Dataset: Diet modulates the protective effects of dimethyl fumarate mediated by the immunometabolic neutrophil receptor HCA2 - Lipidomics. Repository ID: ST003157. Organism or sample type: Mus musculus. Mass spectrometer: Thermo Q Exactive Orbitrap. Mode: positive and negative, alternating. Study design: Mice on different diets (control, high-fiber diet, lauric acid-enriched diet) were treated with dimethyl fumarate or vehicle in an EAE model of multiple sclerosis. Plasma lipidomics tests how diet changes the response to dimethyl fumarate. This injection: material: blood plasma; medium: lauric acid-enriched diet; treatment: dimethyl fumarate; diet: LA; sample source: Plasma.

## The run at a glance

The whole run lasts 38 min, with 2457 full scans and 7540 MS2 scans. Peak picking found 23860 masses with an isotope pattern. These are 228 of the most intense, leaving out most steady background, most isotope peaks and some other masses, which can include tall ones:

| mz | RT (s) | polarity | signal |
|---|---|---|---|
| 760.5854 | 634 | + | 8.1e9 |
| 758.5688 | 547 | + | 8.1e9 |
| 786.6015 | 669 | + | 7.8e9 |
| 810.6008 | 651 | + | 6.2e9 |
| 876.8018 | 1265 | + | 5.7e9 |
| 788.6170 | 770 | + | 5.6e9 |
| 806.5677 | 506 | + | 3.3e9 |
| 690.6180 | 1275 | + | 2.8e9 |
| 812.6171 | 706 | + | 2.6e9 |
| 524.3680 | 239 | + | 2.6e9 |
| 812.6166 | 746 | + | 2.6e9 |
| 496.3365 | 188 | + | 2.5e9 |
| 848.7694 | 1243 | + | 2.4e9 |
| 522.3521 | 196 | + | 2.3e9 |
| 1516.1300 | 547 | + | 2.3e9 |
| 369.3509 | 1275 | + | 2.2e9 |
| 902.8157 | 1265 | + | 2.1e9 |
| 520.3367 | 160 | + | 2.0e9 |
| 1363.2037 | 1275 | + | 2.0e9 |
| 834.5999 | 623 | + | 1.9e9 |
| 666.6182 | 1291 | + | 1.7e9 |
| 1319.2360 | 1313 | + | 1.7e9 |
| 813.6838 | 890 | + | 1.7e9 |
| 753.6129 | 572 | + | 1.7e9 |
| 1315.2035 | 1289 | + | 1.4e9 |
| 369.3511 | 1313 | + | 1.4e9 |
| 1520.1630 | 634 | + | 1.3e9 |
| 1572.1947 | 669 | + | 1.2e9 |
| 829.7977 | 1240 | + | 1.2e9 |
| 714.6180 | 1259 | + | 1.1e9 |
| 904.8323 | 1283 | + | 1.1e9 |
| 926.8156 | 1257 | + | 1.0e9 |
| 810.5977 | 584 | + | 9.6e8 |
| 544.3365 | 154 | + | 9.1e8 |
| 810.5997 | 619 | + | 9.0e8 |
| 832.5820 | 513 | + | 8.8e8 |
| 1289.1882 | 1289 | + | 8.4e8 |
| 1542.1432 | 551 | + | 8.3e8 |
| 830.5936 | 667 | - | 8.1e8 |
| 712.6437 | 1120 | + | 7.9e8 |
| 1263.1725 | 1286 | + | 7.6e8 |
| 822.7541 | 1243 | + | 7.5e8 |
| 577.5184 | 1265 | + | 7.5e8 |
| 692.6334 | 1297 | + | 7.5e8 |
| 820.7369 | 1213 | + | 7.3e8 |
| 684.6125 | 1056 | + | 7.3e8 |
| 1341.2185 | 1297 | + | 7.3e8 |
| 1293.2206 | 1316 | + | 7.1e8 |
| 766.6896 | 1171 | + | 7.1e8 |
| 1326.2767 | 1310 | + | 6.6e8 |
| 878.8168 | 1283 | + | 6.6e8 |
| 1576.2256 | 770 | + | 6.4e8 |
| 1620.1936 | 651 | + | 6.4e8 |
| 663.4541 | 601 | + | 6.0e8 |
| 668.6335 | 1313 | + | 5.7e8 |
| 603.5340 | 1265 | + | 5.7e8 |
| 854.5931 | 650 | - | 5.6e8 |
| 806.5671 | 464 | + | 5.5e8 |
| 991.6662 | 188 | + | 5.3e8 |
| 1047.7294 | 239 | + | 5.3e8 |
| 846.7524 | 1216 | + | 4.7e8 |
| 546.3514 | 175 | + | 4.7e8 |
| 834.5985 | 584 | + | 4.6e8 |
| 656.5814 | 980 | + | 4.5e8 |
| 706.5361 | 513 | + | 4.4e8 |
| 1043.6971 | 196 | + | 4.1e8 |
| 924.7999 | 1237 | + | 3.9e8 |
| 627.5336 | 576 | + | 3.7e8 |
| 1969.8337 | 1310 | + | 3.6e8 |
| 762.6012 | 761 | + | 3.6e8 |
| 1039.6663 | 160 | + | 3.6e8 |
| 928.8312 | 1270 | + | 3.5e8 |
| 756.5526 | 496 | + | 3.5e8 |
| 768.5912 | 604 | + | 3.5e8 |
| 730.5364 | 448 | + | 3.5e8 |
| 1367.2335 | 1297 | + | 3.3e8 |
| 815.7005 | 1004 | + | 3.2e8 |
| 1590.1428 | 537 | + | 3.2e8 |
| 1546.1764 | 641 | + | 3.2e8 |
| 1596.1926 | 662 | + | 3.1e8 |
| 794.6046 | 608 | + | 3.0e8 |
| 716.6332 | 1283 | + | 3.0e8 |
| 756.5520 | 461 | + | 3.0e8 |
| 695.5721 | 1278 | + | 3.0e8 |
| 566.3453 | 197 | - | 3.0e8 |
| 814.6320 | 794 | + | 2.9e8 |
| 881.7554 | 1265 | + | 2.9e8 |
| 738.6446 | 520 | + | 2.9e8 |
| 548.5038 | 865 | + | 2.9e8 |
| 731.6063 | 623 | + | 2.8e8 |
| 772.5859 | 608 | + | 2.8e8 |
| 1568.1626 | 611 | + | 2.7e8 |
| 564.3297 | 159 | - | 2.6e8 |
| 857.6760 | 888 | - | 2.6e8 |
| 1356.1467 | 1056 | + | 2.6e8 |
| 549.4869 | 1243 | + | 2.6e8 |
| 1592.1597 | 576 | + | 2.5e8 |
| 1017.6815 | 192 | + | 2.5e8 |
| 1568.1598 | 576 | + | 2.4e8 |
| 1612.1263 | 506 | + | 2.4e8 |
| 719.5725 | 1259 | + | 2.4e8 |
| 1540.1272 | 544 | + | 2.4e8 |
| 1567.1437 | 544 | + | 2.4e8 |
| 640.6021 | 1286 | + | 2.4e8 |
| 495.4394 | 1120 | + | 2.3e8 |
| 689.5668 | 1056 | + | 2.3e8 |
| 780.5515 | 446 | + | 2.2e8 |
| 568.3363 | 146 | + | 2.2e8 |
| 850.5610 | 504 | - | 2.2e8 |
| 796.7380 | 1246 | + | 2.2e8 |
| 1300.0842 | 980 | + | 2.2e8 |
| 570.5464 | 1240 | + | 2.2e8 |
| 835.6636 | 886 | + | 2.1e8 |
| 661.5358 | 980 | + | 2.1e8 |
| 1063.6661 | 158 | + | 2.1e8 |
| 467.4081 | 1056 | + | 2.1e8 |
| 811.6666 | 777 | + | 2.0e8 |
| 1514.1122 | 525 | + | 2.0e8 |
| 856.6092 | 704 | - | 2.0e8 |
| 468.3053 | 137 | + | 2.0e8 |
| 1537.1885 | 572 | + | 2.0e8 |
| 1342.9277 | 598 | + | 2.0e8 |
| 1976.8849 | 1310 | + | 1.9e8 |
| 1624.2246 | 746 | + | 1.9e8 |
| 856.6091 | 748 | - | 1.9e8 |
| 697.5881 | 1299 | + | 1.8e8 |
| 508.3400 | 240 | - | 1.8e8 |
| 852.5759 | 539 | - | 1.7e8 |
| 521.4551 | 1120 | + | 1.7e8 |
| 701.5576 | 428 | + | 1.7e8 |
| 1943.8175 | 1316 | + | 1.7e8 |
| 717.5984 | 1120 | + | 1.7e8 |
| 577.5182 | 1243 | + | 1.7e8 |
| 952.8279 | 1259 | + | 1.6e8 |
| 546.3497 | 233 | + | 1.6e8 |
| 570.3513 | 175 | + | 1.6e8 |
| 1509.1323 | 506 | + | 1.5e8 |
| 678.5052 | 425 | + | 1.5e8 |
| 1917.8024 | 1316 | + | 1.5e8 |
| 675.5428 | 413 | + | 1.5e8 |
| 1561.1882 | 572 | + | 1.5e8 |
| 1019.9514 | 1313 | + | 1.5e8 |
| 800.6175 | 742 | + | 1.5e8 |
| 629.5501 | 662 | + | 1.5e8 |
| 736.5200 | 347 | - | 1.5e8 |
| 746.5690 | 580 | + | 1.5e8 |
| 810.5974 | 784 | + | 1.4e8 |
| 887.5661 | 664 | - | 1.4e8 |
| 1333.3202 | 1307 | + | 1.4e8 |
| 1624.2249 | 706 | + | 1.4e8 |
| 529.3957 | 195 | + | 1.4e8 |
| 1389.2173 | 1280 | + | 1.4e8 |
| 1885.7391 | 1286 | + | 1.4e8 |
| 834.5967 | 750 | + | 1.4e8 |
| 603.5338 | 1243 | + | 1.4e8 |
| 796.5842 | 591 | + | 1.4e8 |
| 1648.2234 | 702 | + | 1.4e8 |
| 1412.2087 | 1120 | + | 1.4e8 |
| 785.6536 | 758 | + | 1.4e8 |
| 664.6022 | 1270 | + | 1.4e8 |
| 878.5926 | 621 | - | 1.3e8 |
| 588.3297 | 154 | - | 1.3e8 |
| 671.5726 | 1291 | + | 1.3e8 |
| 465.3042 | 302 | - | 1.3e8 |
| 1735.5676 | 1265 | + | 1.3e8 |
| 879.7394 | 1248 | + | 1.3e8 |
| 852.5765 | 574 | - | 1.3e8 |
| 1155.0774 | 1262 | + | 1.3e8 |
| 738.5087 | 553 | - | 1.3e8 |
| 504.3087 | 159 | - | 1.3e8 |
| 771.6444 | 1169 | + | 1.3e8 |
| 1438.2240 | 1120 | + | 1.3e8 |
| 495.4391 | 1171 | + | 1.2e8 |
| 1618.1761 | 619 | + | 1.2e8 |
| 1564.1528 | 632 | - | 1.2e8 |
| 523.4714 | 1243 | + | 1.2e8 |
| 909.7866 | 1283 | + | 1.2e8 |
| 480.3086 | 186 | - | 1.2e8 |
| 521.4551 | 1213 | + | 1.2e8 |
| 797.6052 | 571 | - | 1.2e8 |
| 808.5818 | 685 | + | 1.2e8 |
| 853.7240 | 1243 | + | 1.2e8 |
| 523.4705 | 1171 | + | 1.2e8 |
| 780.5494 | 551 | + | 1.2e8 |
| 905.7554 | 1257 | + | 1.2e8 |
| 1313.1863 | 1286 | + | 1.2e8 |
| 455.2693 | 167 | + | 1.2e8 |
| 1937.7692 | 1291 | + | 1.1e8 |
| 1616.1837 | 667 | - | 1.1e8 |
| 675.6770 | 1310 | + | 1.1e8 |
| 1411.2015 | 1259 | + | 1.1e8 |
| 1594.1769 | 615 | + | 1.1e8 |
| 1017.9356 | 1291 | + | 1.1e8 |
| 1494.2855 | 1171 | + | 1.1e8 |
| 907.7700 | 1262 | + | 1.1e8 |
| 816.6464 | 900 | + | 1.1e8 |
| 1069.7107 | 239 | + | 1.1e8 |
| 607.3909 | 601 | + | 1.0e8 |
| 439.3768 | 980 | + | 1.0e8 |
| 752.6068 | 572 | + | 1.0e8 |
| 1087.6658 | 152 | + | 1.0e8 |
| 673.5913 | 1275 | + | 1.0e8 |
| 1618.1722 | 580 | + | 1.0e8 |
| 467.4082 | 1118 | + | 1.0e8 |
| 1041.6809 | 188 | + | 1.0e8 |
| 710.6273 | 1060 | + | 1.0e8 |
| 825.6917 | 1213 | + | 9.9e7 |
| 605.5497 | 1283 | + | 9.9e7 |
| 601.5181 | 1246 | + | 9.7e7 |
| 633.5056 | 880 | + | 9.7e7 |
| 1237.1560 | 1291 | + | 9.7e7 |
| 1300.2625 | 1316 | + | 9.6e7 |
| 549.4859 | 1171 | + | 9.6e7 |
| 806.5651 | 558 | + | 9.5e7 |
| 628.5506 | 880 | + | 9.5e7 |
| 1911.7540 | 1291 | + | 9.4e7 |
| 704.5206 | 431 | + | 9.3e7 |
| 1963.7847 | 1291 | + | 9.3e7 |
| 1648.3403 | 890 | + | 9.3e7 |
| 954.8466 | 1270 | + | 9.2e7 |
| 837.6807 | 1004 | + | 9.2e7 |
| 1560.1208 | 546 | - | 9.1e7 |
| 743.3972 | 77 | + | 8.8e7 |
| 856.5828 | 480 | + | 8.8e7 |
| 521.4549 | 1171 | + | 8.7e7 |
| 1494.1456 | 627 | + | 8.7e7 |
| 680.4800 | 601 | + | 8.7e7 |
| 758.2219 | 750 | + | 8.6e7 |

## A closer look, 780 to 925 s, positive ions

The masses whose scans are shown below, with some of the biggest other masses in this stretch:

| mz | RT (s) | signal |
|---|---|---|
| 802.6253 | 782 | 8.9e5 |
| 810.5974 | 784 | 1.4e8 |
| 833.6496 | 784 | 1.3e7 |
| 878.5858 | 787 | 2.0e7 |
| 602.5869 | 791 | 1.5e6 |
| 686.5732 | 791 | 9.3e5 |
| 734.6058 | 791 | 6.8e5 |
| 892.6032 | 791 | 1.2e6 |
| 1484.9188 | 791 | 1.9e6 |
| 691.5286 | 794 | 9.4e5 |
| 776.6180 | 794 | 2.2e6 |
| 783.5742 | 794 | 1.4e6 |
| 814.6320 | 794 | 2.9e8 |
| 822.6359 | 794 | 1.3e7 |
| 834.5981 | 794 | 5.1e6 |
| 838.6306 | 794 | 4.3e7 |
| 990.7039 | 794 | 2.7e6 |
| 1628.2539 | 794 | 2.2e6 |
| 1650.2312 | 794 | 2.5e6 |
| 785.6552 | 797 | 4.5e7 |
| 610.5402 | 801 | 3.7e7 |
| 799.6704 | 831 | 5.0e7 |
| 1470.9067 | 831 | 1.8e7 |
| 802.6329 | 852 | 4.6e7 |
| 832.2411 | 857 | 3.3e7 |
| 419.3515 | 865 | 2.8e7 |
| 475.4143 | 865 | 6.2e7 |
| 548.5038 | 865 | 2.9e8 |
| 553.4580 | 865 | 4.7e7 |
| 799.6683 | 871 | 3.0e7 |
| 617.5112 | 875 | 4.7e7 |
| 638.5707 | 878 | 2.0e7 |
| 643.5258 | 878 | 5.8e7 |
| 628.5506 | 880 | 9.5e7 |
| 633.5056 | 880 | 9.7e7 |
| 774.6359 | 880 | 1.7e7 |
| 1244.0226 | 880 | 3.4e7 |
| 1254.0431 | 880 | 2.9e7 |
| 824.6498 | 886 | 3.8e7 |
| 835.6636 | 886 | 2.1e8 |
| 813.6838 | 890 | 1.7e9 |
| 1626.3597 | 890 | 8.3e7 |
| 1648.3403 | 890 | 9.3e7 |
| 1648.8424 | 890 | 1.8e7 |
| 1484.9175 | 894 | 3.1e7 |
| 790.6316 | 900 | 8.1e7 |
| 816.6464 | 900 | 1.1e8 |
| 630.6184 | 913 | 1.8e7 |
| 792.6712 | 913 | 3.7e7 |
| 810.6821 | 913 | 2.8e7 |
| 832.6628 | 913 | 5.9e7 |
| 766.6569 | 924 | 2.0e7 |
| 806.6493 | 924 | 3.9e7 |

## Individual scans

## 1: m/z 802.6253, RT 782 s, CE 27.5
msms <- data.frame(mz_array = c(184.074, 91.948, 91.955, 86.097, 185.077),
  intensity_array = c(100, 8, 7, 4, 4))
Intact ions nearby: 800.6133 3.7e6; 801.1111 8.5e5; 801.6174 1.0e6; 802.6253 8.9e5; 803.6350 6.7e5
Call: Likely formula C45H88NO8P ([M+H]+, ion C45H89NO8P+).
Fragment ions:
86.097 C5H12N+
184.074 C5H15NO4P+

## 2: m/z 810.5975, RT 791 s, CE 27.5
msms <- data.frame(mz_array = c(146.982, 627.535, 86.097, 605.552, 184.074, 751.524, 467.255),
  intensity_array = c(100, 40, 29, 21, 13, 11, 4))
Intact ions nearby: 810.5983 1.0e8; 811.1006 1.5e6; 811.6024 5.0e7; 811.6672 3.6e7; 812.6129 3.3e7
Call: Likely the lipid PC 36:1 (C44H86NO8P, [M+Na]+). This ion alone may not settle the call.
Fragment ions:
86.097 C5H12N+
146.982 C2H5NaO4P+
467.255 C23H41NaO6P+
751.524 C41H77NaO8P+ (loss of C3H9N)

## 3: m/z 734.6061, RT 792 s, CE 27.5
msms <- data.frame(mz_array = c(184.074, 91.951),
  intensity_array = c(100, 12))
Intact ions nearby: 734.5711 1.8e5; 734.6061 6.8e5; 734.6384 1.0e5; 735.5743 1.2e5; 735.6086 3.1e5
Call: Likely formula C41H84NO7P ([M+H]+, ion C41H85NO7P+).
Fragment ions:
184.074 C5H15NO4P+

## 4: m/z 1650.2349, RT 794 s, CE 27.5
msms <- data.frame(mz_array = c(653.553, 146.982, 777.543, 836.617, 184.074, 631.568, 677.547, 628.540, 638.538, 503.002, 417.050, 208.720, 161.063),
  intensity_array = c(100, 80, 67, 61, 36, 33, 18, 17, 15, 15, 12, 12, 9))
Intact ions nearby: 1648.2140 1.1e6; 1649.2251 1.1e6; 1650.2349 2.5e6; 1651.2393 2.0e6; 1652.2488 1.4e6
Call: The ion is C92H176N2NaO16P2+. This ion alone may not settle the call. Much of the strong signal is not assigned to this ion.

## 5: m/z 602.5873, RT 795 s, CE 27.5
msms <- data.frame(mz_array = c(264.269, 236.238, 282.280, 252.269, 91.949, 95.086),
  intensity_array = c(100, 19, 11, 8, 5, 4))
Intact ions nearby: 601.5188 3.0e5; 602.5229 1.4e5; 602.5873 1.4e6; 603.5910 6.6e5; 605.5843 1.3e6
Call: ceramide; Cer 18:1;O2/22:1; C40H77NO3; [M+H-H2O]+.
Fragment ions:
95.086 C7H11+
236.238 C16H30N+
252.269 C17H34N+
264.269 C18H34N+
282.280 C18H36NO+

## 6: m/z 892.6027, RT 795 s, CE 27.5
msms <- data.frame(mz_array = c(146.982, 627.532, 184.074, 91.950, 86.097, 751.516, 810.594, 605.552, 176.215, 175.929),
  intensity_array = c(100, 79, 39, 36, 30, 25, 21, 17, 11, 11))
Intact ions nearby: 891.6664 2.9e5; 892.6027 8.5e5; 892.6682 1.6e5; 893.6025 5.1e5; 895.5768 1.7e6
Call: Ion formula probably C48H88NNaO10P+. This ion alone may not settle the call.
Fragment ions:
86.097 C5H12N+
146.982 C2H5NaO4P+

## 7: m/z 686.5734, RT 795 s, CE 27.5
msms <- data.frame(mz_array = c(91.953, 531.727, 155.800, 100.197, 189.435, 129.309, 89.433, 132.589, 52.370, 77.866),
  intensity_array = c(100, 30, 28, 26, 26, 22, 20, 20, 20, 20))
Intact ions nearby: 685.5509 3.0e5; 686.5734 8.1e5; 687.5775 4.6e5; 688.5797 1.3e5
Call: Ion formula probably C43H76NO5+. This ion alone may not settle the call. Much of the strong signal is not assigned to this ion.

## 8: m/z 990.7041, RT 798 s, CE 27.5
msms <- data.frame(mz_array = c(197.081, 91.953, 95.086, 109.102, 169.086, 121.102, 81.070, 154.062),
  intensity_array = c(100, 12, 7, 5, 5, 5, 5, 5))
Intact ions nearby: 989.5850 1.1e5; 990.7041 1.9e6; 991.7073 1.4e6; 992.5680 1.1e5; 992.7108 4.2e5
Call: Ion formula probably C60H96NO10+.
Fragment ions:
81.070 C6H9+
95.086 C7H11+
109.102 C8H13+
121.102 C9H13+
169.086 C9H13O3+
197.081 C10H13O4+
Structure candidates for C60H92O10 [M+NH4]+, most likely first:
COc1c(O)c(C)c(CC=C(C)CCC=C(C)CCC=C(C)CCC=C(C)CCC=C(C)CCC=C(C)CCC=C(C)CCC=C(C)CCC=C(C)C)c(OC2OC(C(=O)O)C(O)C(O)C2O)c1OC (in silico) 0.14
COc1c(O)c(CC=C(C)CCC=C(C)CCC=C(C)CCC=C(C)CCC=C(C)CCC=C(C)CCC=C(C)CCC=C(C)CCC=C(C)C)c(C)c(OC2OC(C(=O)O)C(O)C(O)C2O)c1OC (in silico) 0.03
none of these 0.83

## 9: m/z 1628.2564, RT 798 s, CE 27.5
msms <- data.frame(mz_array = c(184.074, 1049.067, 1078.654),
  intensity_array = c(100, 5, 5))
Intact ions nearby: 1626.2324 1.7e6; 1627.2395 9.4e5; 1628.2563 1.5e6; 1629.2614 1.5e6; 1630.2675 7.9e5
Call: Likely the lipid PC 38:2 (C46H88NO8P, [2M+H]+). This ion alone may not settle the call.
Fragment ions:
184.074 C5H15NO4P+

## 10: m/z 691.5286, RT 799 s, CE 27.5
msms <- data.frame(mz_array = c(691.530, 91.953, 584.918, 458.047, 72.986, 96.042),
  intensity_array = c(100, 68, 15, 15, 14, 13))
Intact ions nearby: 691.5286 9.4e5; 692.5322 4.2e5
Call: Reads as inorganic or metal-containing ion.

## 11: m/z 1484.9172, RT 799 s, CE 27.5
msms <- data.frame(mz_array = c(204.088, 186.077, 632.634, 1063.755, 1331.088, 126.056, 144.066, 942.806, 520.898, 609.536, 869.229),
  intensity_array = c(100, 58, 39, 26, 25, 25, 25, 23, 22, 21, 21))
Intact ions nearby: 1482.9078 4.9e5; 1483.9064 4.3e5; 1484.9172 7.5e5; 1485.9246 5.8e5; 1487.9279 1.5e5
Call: Likely formula C73H133N3O27 ([M+H]+, ion C73H134N3O27+).
Fragment ions:
126.056 C6H8NO2+
144.066 C6H10NO3+
186.077 C8H12NO4+
204.088 C8H14NO5+
Structure candidates for C73H133N3O27 [M+H]+, most likely first:
CCCCCCCCCCCCCC=CC(O)C(COC1OC(CO)C(OC2OC(CO)C(OC3OC(CO)C(O)C(O)C3NC(C)=O)C(OC3(C(=O)O)CC(O)C(NC(=O)CO)C(C(O)C(O)CO)O3)C2O)C(O)C1O)NC(=O)CCCCCCCCCCCCCCCCCCCCCCC 0.17
GM2 t18:0/24:1, CCCCCCCCC=CCCCCCCCCCCCCCC(=O)NC(COC1OC(CO)C(OC2OC(CO)C(OC3OC(CO)C(O)C(O)C3NC(C)=O)C(OC3(C(=O)O)CC(O)C(NC(C)=O)C(C(O)C(O)CO)O3)C2O)C(O)C1O)C(O)C(O)CCCCCCCCCCCCCC 0.10
none of these 0.73

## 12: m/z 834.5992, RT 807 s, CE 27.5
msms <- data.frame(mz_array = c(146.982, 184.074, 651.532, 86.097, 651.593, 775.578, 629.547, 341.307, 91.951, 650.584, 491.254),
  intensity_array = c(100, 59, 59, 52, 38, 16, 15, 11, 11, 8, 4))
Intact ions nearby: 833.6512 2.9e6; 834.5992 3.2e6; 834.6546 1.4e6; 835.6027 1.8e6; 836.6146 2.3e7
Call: Ion formula probably C46H86NNaO8P+.
Fragment ions:
86.097 C5H12N+
146.982 C2H5NaO4P+
341.307 C21H41O3+
491.254 C25H41NaO6P+

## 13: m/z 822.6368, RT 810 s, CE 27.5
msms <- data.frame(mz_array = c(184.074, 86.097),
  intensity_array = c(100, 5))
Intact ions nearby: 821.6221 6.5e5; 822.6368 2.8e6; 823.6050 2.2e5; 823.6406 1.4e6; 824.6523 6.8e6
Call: Likely formula C48H88NO7P ([M+H]+, ion C48H89NO7P+). Likely class: Glycerophospholipids.
Fragment ions:
86.097 C5H12N+
184.074 C5H15NO4P+

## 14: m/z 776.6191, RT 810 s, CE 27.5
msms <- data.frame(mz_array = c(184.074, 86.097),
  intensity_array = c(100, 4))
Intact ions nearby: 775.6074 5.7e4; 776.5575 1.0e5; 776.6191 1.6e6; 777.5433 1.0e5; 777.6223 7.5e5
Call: Lipid: PC 35:0 (C43H86NO8P, [M+H]+). Only the total of carbons and double bonds is known.
Fragment ions:
86.097 C5H12N+
184.074 C5H15NO4P+

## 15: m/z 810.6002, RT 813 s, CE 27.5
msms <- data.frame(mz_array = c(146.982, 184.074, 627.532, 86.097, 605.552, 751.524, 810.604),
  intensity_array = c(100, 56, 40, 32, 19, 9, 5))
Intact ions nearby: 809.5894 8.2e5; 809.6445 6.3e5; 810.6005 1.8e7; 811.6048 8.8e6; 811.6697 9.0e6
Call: The ion is C44H86NNaO8P+. A better scan would help confirm this.
Fragment ions:
86.097 C5H12N+
146.982 C2H5NaO4P+
751.524 C41H77NaO8P+ (loss of C3H9N)
810.604 C44H86NNaO8P+ (precursor)

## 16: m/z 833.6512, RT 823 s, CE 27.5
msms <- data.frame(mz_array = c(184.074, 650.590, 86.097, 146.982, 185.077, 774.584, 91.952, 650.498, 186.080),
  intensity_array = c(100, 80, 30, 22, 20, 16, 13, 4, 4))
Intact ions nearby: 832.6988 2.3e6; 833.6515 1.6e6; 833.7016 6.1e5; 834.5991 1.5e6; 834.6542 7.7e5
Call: Ion formula probably C47H91N2NaO6P+.
Fragment ions:
86.097 C5H12N+
650.498 C38H69NO5P+
774.584 C44H82NNaO6P+ (loss of C3H9N)

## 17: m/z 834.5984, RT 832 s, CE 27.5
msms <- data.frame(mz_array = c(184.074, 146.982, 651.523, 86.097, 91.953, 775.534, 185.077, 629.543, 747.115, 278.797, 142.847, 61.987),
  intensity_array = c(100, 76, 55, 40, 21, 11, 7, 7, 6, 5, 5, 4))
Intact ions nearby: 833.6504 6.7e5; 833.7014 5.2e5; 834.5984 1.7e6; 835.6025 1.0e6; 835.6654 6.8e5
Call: Ion formula probably C46H86NNaO8P+.
Fragment ions:
86.097 C5H12N+
146.982 C2H5NaO4P+
775.534 C43H77NaO8P+ (loss of C3H9N)

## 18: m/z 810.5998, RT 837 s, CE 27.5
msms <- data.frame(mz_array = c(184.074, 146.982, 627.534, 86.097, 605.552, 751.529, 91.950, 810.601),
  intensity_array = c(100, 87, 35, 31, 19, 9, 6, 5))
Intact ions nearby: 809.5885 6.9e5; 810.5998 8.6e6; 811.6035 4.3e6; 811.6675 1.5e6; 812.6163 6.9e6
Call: Likely formula C46H84NO8P ([M+H]+, ion C46H85NO8P+). A better scan would help confirm this.
Fragment ions:
86.097 C5H12N+
184.074 C5H15NO4P+
605.552 C39H73O4+
751.529 C43H76O8P+ (loss of C3H9N)
810.601 C46H85NO8P+ (precursor)

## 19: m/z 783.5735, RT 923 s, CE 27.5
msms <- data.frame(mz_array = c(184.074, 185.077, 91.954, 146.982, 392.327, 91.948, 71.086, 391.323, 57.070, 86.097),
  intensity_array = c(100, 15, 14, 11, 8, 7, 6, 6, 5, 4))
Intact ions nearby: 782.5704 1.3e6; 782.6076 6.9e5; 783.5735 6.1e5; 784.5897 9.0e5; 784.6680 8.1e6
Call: Likely the lipid PC 36:4 (C44H80NO8P, [M+H]+). What was isolated is the M+1 isotope of that ion.

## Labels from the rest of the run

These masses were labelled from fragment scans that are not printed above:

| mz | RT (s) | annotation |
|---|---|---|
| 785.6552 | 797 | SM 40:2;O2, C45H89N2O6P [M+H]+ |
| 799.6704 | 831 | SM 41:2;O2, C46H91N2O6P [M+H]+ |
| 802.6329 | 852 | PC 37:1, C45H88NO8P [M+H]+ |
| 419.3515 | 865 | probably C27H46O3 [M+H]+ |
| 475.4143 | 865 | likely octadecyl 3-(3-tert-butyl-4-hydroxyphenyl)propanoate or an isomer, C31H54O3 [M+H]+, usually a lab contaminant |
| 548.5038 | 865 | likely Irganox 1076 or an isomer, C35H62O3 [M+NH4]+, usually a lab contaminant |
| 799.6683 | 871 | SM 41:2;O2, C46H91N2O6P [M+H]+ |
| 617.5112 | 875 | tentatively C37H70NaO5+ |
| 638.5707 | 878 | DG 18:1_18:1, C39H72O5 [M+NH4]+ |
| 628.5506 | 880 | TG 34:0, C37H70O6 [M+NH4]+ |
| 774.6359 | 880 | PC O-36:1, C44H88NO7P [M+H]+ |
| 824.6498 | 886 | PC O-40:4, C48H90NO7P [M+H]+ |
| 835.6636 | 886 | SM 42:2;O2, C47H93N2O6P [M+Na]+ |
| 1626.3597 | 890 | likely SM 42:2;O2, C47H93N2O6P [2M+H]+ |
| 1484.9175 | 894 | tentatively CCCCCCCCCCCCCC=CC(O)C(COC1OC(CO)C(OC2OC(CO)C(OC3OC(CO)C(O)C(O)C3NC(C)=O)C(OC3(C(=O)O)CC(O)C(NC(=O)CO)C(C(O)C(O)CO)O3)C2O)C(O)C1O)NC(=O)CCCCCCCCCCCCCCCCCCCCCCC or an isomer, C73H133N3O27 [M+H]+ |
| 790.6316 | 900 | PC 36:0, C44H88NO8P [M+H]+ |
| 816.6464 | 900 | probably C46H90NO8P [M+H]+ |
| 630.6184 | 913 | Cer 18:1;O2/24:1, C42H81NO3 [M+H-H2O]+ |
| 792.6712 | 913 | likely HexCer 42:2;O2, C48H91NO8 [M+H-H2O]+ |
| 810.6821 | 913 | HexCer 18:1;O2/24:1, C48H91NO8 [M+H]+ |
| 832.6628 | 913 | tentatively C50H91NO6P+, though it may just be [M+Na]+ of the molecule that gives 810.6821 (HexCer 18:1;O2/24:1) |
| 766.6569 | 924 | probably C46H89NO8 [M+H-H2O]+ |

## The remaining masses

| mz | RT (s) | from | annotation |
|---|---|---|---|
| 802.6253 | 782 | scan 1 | probably C45H88NO8P [M+H]+ |
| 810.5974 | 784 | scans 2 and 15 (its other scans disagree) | likely PC 36:1, C44H86NO8P [M+Na]+ |
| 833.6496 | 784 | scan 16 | tentatively C47H91N2NaO6P+ |
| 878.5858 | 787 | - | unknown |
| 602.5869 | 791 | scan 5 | Cer 18:1;O2/22:1, C40H77NO3 [M+H-H2O]+ |
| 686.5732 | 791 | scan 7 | tentatively C43H76NO5+ (the spectrum may be mixed) |
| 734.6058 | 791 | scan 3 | probably C41H84NO7P [M+H]+ |
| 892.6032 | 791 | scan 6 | tentatively C48H88NNaO10P+ |
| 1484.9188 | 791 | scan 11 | probably C73H133N3O27 [M+H]+ |
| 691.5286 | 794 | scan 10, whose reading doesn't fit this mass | unknown |
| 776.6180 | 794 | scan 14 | PC 35:0, C43H86NO8P [M+H]+ |
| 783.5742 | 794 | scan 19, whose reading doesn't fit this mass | unknown |
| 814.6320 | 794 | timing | probably [M+H]+ of the molecule that gives 1628.2539 (likely PC 38:2) |
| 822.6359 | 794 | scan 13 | probably C48H88NO7P [M+H]+ |
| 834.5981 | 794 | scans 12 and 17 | tentatively C46H86NNaO8P+ |
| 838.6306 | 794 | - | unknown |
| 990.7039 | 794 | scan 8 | tentatively C60H96NO10+ |
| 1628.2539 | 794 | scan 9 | likely PC 38:2, C46H88NO8P [2M+H]+ |
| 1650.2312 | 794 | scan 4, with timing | probably [2M+Na]+ of the molecule that gives 1628.2539 (likely PC 38:2) |
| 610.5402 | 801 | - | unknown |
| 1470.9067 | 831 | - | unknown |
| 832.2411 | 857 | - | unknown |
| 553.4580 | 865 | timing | probably [M+Na]+ of the molecule that gives 548.5038 (likely Irganox 1076 or an isomer), usually a lab contaminant |
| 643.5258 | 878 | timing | probably [M+Na]+ of the molecule that gives 638.5707 (DG 18:1_18:1) |
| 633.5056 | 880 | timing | probably [M+Na]+ of the molecule that gives 628.5506 (TG 34:0) |
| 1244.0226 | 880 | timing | probably [2M+Na]+ of the molecule that gives 628.5506 (TG 34:0) |
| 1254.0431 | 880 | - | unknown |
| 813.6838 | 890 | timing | probably [M+H]+ of the molecule that gives 835.6636 (SM 42:2;O2) |
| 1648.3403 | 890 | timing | probably [2M+Na]+ of the molecule that gives 835.6636 (SM 42:2;O2) |
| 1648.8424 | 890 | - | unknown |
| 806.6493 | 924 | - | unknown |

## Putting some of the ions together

- At 794 s, 3 masses probably come from one molecule, likely PC 38:2 (C46H88NO8P): 1628.2539 [2M+H]+, 814.6320 [M+H]+ and 1650.2312 [2M+Na]+.
- At 865 s, 2 masses probably come from one molecule, likely Irganox 1076 or an isomer (C35H62O3), usually a lab contaminant: 548.5038 [M+NH4]+ and 553.4580 [M+Na]+.
- At 878 s, 2 masses probably come from one molecule, DG 18:1_18:1 (C39H72O5): 638.5707 [M+NH4]+ and 643.5258 [M+Na]+.
- At 880 s, 3 masses probably come from one molecule, TG 34:0 (C37H70O6): 628.5506 [M+NH4]+, 633.5056 [M+Na]+ and 1244.0226 [2M+Na]+.
- At 886 s, 3 masses probably come from one molecule, SM 42:2;O2 (C47H93N2O6P): 835.6636 [M+Na]+, 813.6838 [M+H]+ and 1648.3403 [2M+Na]+.